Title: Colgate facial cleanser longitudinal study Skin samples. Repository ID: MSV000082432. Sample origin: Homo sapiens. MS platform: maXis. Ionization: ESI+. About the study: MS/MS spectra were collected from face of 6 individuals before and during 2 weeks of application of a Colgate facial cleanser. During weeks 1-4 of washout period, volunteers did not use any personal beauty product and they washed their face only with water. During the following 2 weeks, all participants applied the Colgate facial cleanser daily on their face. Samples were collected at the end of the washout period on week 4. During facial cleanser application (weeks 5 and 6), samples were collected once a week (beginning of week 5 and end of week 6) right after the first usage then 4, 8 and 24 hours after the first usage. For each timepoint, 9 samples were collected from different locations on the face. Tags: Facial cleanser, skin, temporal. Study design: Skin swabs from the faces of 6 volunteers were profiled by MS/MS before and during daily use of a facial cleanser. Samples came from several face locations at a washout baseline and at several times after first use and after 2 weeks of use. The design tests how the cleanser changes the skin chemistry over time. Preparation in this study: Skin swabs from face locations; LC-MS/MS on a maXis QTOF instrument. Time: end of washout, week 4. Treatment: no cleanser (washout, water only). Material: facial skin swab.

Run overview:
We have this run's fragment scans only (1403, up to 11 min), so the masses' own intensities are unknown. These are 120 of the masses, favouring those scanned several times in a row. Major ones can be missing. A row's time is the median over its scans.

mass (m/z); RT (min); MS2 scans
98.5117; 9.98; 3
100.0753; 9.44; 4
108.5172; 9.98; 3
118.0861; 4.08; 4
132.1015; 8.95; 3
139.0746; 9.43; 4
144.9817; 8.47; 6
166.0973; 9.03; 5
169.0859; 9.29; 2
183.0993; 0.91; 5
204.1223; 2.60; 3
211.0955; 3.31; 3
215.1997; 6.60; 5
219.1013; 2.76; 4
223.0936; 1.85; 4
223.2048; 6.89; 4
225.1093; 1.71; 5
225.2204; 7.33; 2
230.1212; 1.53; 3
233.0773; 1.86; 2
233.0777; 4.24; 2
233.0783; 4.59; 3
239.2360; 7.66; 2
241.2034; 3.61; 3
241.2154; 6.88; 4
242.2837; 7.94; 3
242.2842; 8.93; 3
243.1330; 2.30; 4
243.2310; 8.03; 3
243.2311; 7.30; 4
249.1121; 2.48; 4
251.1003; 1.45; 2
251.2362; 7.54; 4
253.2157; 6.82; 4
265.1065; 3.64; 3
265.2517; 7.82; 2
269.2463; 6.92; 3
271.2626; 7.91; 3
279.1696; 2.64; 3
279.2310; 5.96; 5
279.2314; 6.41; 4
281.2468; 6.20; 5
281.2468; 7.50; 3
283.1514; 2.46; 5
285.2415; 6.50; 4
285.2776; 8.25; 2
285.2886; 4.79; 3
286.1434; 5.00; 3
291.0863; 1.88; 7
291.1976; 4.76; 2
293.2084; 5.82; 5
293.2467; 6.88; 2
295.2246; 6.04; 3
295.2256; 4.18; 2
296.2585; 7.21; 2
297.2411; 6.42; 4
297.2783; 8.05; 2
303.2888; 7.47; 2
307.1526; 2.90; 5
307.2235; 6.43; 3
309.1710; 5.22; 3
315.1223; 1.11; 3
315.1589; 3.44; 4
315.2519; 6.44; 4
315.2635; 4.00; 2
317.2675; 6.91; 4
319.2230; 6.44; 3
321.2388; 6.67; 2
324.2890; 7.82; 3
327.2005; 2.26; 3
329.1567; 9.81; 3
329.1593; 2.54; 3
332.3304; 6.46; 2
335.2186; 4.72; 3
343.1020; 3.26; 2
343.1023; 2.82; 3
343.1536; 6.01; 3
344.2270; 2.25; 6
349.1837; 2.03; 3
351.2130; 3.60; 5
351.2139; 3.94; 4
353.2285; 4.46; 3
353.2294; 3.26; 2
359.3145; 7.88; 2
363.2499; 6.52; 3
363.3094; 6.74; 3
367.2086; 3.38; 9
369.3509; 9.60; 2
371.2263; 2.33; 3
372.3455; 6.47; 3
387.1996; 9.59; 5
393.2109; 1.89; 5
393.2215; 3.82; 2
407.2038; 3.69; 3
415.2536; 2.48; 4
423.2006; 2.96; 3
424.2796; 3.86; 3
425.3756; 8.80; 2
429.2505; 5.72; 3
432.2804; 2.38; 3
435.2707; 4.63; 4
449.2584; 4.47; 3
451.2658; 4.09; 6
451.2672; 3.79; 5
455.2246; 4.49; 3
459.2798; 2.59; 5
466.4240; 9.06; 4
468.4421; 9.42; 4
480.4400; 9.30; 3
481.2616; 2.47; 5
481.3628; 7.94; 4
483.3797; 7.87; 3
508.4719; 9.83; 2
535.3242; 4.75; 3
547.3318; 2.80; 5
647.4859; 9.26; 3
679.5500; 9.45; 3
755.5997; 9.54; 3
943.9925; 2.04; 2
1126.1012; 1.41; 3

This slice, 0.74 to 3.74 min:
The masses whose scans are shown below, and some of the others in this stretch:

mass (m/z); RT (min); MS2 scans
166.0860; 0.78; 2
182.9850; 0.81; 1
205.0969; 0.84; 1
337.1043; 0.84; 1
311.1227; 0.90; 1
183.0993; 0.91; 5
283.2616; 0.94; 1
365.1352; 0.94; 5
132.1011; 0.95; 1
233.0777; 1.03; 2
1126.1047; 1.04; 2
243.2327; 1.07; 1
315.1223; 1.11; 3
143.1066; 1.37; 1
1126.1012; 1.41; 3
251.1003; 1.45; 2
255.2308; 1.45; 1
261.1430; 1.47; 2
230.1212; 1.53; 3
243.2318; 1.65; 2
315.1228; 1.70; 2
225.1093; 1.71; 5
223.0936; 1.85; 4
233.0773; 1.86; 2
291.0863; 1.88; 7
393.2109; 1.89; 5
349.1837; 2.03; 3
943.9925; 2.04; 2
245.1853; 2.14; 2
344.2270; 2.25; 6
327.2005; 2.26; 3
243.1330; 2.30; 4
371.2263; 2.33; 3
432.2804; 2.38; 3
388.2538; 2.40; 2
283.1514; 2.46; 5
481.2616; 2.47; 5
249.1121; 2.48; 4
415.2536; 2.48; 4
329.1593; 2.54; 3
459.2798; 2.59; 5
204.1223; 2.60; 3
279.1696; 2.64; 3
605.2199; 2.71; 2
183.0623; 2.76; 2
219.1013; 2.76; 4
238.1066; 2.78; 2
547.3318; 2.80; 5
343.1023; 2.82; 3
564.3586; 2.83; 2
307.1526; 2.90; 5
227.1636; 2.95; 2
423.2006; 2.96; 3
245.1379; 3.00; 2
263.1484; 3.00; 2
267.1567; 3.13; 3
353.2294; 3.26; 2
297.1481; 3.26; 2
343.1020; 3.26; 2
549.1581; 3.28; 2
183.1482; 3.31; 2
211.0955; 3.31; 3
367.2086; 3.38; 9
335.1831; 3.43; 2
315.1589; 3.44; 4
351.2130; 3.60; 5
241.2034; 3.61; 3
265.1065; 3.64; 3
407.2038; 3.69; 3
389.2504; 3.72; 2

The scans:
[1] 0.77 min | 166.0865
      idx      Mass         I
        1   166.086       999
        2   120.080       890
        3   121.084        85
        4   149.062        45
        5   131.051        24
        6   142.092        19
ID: [M+H]+ of C9H11NO2, probably Phenylalanine, NC(Cc1ccccc1)C(=O)O. A better scan would help confirm this.
Annotated peaks:
  m/z 166.086 precursor
  m/z 120.080 C8H10N+ phenylalanine immonium
Candidates for C9H11NO2 [M+H]+, with the chance of each:
  Phenylalanine, NC(Cc1ccccc1)C(=O)O (75%)
  something else (25%)

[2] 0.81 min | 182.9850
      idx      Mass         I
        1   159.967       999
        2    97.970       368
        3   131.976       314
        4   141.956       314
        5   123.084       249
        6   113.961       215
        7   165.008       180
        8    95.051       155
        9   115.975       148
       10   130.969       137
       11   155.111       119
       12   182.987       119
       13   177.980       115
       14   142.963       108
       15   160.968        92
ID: Likely inorganic or metal-containing ion.

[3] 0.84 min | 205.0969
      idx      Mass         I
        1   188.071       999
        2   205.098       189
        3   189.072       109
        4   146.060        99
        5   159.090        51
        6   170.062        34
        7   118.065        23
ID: [M+H]+ of C11H12N2O2, probably Tryptophan, NC(Cc1c[nH]c2ccccc12)C(=O)O.
Annotated peaks:
  m/z 205.098 precursor
  m/z 188.071 C11H10NO2+ loss of NH3
  m/z 146.060 C9H8NO+ loss of C2H5NO
Candidates for C11H12N2O2 [M+H]+, with the chance of each:
  Tryptophan, NC(Cc1c[nH]c2ccccc12)C(=O)O (78%)
  something else (22%)

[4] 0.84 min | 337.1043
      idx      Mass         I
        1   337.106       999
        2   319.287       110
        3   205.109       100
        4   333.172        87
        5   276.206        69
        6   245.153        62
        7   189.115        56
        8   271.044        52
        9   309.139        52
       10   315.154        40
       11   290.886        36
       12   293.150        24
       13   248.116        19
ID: Best ion formula, uncertain: C18H18NaO5+. Another ion of the same compound would help confirm this.

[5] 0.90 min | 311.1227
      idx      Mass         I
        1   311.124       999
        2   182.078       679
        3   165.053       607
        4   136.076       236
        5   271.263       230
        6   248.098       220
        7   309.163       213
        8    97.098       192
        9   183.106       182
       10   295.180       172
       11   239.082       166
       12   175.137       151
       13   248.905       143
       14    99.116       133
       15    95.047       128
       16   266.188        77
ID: Tentatively Glutamyltyrosine, NC(CCC(=O)NC(Cc1ccc(O)cc1)C(=O)O)C(=O)O (C14H18N2O6, [M+H]+). Likely class: Carboxylic acids and derivatives.
Annotated peaks:
  m/z 311.124 precursor
  m/z 239.082 C14H11N2O2+
  m/z 165.053 C9H9O3+
  m/z 136.076 C8H10NO+
  m/z 99.116 C7H15+
Candidates for C14H18N2O6 [M+H]+, with the chance of each:
  Glutamyltyrosine, NC(CCC(=O)NC(Cc1ccc(O)cc1)C(=O)O)C(=O)O (54%)
  alpha-Glutamyl-Tyrosine, NC(CCC(=O)O)C(=O)NC(Cc1ccc(O)cc1)C(=O)O (9%)
  CC(CC(=O)NO)C(=O)NC(Cc1ccc(O)cc1)C(=O)O (5%)
  something else (32%)

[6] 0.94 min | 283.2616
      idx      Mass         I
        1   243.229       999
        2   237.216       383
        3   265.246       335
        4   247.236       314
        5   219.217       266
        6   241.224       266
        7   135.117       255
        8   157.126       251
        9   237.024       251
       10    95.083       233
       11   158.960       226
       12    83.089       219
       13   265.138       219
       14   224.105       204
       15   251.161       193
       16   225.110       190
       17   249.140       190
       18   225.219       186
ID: A weak lead: FA 18:1, C18H34O2, [M+H]+. Much of the strong signal is not assigned to this ion.

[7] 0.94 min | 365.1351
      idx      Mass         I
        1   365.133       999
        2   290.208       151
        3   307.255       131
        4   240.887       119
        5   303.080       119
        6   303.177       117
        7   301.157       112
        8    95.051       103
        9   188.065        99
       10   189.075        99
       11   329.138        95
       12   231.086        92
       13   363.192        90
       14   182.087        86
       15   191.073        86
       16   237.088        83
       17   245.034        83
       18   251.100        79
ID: Best ion formula, uncertain: C20H22NaO5+. Another ion of the same compound would help confirm this.

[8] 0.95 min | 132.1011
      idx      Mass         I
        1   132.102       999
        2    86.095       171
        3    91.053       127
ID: The ion is C6H14NO2+. A better scan would help confirm this.

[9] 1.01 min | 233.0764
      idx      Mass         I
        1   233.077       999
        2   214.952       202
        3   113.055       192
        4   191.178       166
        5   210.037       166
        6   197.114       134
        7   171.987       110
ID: Best ion formula, uncertain: C11H14NaO4+. A better scan would help confirm this.

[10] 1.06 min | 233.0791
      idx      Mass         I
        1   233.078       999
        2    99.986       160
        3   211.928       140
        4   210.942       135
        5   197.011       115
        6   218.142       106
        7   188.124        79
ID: Best ion formula, uncertain: C11H14NaO4+. A better scan would help confirm this.

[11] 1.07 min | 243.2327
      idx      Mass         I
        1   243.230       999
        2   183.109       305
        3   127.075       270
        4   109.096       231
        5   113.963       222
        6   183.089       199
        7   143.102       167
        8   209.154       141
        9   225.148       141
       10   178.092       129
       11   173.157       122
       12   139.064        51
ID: Best ion formula, uncertain: C15H31O2+. A better scan would help confirm this.

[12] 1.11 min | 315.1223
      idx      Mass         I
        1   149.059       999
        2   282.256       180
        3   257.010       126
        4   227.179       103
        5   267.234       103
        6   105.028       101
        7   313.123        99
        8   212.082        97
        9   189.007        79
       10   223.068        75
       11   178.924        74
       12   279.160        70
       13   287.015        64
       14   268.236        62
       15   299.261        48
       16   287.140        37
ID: Tentatively Diethylene glycol dibenzoate, O=C(OCCOCCOC(=O)c1ccccc1)c1ccccc1 (C18H18O5, [M+H]+).
Annotated peaks:
  m/z 149.059 C9H9O2+
Candidates for C18H18O5 [M+H]+, with the chance of each:
  Diethylene glycol dibenzoate, O=C(OCCOCCOC(=O)c1ccccc1)c1ccccc1 (56%)
  something else (44%)

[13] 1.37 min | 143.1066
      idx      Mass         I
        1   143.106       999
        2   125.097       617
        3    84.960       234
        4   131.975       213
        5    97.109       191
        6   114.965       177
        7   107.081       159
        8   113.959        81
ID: The ion is C8H15O2+. A better scan would help confirm this.

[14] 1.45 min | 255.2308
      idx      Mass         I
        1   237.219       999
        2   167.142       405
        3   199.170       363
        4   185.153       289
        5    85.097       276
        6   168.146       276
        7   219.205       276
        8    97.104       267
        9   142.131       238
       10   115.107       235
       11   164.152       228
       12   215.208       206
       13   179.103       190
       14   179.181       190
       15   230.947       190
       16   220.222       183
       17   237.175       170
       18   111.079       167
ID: Likely formula C16H30O2 ([M+H]+, ion C16H31O2+). Much of the strong signal is not assigned to this ion.

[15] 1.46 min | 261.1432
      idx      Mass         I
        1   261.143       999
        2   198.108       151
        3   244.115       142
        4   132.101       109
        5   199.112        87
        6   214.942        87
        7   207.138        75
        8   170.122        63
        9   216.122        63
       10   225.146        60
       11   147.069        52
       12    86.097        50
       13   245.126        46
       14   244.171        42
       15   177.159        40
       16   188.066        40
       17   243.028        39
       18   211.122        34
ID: The ion is C11H21N2O5+. A better scan would help confirm this.

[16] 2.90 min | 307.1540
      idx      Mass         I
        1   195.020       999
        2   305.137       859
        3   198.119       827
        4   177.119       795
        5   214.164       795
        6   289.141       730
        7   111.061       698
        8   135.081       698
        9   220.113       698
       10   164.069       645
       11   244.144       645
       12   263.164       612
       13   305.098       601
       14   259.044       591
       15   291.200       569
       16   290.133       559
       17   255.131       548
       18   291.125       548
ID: Neutral losses: H2O to 289.141, CO2 to 263.164. Low-mass fragments fit 135.081 C9H11O+. No confident formula. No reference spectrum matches.

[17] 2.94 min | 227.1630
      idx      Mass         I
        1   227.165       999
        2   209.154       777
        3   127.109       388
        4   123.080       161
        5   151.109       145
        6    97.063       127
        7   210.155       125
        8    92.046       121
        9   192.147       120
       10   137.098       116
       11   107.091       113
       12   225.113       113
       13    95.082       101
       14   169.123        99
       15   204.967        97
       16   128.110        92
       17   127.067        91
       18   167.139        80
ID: Likely formula C13H22O3 ([M+H]+, ion C13H23O3+).

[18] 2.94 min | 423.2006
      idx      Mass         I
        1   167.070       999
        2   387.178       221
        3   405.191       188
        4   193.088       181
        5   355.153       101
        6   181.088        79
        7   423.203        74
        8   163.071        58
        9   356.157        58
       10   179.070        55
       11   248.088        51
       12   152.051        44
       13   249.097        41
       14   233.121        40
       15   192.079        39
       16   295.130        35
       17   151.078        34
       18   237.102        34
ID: Tentatively 5,5'-Dimethoxysecoisolariciresinol, COc1cc(CC(CO)C(CO)Cc2cc(OC)c(O)c(OC)c2)cc(OC)c1O (C22H30O8, [M+H]+).
Annotated peaks:
  m/z 423.203 precursor
  m/z 405.191 C22H29O7+ loss of H2O
  m/z 387.178 C22H27O6+ loss of 2 H2O
  m/z 355.153 C21H23O5+
  m/z 249.097 C10H17O7+
  m/z 179.070 C10H11O3+
  m/z 167.070 C9H11O3+
Candidates for C22H30O8 [M+H]+, with the chance of each:
  5,5'-Dimethoxysecoisolariciresinol, COc1cc(CC(CO)C(CO)Cc2cc(OC)c(O)c(OC)c2)cc(OC)c1O (55%)
  something else (45%)

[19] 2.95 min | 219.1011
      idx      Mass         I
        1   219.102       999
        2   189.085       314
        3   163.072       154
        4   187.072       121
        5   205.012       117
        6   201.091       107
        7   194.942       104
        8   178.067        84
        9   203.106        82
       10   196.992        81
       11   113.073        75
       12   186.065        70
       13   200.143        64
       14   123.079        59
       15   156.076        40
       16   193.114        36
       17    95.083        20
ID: The ion is C13H15O3+. A better scan would help confirm this.

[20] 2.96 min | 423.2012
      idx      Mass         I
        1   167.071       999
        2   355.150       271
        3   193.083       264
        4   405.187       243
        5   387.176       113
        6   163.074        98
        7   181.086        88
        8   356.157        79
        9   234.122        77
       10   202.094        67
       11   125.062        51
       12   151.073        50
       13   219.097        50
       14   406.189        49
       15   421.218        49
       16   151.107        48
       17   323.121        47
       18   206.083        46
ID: Tentatively 5,5'-Dimethoxysecoisolariciresinol, COc1cc(CC(CO)C(CO)Cc2cc(OC)c(O)c(OC)c2)cc(OC)c1O (C22H30O8, [M+H]+).
Annotated peaks:
  m/z 405.187 C22H29O7+ loss of H2O
  m/z 387.176 C22H27O6+ loss of 2 H2O
  m/z 355.150 C21H23O5+
  m/z 181.086 C10H13O3+
  m/z 167.071 C9H11O3+
  m/z 163.074 C10H11O2+
Candidates for C22H30O8 [M+H]+, with the chance of each:
  5,5'-Dimethoxysecoisolariciresinol, COc1cc(CC(CO)C(CO)Cc2cc(OC)c(O)c(OC)c2)cc(OC)c1O (54%)
  something else (46%)

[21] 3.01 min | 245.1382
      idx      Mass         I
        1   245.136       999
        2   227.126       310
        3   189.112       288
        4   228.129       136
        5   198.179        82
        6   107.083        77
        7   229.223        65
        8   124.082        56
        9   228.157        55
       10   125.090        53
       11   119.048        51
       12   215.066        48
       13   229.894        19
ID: Best ion formula, uncertain: C12H21O5+. A better scan would help confirm this.
Annotated peaks:
  m/z 245.136 precursor
  m/z 227.126 C12H19O4+ loss of H2O
  m/z 189.112 C9H17O4+ loss of C3H4O
  m/z 119.048 C8H7O+

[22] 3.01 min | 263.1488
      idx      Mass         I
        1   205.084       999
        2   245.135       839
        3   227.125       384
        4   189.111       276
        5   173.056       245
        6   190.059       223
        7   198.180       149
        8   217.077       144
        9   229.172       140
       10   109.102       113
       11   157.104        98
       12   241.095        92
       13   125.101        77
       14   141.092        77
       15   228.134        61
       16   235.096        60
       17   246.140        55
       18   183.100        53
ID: The ion is C12H23O6+. A better scan would help confirm this.

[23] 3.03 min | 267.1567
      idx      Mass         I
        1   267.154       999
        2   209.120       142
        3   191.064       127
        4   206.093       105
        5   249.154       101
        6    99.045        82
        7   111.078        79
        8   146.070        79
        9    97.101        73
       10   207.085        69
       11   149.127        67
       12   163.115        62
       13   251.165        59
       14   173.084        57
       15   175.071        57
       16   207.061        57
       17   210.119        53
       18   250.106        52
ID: Low-mass fragments fit 149.127 C6H17N2O2+, 97.101 C7H13+. No confident formula. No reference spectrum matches.

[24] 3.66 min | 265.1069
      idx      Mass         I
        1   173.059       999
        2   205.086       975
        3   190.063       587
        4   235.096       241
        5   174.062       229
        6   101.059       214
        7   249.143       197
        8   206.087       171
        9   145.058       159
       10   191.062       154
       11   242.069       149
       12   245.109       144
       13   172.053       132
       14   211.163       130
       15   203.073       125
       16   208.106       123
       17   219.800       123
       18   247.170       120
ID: The ion is C14H17O5+. A better scan would help confirm this.
Annotated peaks:
  m/z 235.096 C13H15O4+ loss of CH2O
  m/z 205.086 C12H13O3+ loss of C2H4O2
  m/z 173.059 C11H9O2+ loss of C3H8O3
  m/z 101.059 C5H9O2+
Candidates for C14H16O5 [M+H]+, with the chance of each:
  COC(=O)C1=C(O)CCc2c1ccc(OC)c2OC (12%)
  2-(3,4-dimethoxyphenyl)-4-methoxy-2,3-dihydropyran-6-one, COC1=CC(=O)OC(c2ccc(OC)c(OC)c2)C1 (3%)
  something else (85%)

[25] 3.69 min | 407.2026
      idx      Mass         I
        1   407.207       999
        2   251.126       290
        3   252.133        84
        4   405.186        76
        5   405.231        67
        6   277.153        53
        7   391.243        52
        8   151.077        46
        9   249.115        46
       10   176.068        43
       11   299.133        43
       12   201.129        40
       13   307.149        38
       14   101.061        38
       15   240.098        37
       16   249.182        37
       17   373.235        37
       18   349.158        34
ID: Best ion formula, uncertain: C22H31O7+. A better scan would help confirm this.

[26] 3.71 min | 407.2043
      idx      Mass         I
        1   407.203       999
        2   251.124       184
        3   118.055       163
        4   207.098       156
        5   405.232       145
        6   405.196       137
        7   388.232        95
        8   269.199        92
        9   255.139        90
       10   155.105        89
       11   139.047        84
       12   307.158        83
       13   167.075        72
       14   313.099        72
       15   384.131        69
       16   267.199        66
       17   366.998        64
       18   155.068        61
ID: Best ion formula, uncertain: C22H31O7+. A better scan would help confirm this.

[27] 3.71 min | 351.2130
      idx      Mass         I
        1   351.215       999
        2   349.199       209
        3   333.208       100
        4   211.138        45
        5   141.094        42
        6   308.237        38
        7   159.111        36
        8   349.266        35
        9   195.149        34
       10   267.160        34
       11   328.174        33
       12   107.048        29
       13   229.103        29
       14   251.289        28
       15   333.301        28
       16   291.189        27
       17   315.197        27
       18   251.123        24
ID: Best ion formula, uncertain: C20H31O5+. A better scan would help confirm this.

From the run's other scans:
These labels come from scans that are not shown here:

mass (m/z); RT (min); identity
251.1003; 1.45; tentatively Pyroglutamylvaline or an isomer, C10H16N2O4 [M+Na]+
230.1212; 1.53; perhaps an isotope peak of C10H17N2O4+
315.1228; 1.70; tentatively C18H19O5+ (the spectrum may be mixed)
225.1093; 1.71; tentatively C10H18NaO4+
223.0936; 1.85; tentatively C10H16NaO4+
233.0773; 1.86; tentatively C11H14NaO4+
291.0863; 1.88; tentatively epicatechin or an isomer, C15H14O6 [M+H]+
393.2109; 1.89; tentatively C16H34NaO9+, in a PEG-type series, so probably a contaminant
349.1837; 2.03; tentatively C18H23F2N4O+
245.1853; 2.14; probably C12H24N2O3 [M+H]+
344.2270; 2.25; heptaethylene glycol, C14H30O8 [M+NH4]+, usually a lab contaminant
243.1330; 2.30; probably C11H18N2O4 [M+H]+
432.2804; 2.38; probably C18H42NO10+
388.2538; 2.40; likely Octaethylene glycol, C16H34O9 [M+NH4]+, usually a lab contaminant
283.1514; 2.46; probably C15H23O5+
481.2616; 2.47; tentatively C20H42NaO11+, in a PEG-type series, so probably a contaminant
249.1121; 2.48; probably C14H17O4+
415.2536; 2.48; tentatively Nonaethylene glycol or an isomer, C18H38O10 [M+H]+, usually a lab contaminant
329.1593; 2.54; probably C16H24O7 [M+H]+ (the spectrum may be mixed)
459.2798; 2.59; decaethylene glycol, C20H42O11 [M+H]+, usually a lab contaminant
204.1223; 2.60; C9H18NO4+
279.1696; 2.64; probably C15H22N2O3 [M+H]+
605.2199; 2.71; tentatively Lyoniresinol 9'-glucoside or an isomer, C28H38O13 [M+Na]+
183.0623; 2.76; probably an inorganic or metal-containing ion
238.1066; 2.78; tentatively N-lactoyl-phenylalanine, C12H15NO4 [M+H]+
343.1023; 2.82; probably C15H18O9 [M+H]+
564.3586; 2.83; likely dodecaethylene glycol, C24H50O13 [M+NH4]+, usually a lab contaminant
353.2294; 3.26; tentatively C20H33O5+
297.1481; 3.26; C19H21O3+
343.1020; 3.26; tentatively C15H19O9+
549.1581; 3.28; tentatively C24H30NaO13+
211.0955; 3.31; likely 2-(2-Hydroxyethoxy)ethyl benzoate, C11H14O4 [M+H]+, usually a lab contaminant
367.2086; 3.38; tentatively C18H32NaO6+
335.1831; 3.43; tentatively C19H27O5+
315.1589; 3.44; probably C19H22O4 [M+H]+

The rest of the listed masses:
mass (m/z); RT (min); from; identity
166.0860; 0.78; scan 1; likely Phenylalanine, C9H11NO2 [M+H]+
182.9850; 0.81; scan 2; probably an inorganic or metal-containing ion
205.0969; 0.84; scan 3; likely Tryptophan, C11H12N2O2 [M+H]+
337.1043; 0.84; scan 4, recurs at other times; tentatively C18H18NaO5+ (perhaps background, or a peak's tail)
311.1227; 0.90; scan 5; tentatively Glutamyltyrosine, C14H18N2O6 [M+H]+
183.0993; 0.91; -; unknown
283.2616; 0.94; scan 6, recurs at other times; tentatively FA 18:1, C18H34O2 [M+H]+ (the spectrum may be mixed) (perhaps background, or a peak's tail)
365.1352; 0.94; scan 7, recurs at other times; tentatively C20H22NaO5+ (perhaps background, or a peak's tail)
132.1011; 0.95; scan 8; probably C6H14NO2+
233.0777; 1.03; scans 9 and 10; tentatively C11H14NaO4+
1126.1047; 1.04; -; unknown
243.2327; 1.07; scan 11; tentatively C15H31O2+
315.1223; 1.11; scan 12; tentatively Diethylene glycol dibenzoate, C18H18O5 [M+H]+, usually a lab contaminant
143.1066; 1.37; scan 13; probably C8H15O2+
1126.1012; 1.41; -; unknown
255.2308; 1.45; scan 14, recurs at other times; probably C16H30O2 [M+H]+ (the spectrum may be mixed) (perhaps background, or a peak's tail)
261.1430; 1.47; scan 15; probably C11H21N2O5+
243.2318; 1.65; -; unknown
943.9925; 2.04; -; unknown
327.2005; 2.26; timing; probably [M+H]+ of the molecule that gives 344.2270 (heptaethylene glycol), usually a lab contaminant
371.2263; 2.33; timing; probably [M+H]+ of the molecule that gives 388.2538 (likely Octaethylene glycol), usually a lab contaminant
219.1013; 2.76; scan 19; probably C13H15O3+
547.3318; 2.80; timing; probably [M+H]+ of the molecule that gives 564.3586 (likely dodecaethylene glycol), usually a lab contaminant
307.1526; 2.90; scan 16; unknown
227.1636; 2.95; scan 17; probably C13H22O3 [M+H]+
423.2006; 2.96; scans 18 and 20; tentatively 5,5'-Dimethoxysecoisolariciresinol, C22H30O8 [M+H]+
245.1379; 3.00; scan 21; tentatively C12H21O5+
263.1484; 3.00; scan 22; probably C12H23O6+
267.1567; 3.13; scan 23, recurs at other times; unknown (perhaps background, or a peak's tail)
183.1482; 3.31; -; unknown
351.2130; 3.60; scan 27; tentatively C20H31O5+
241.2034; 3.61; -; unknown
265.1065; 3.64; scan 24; probably C14H17O5+
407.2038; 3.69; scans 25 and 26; tentatively C22H31O7+
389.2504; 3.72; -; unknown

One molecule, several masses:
- At 2.25 min, 2 masses probably come from one molecule, heptaethylene glycol (C14H30O8), usually a lab contaminant: 344.2270 [M+NH4]+ and 327.2005 [M+H]+.
- At 2.40 min, 2 masses probably come from one molecule, likely Octaethylene glycol (C16H34O9), usually a lab contaminant: 388.2538 [M+NH4]+ and 371.2263 [M+H]+.
- At 2.83 min, 2 masses probably come from one molecule, likely dodecaethylene glycol (C24H50O13), usually a lab contaminant: 564.3586 [M+NH4]+ and 547.3318 [M+H]+.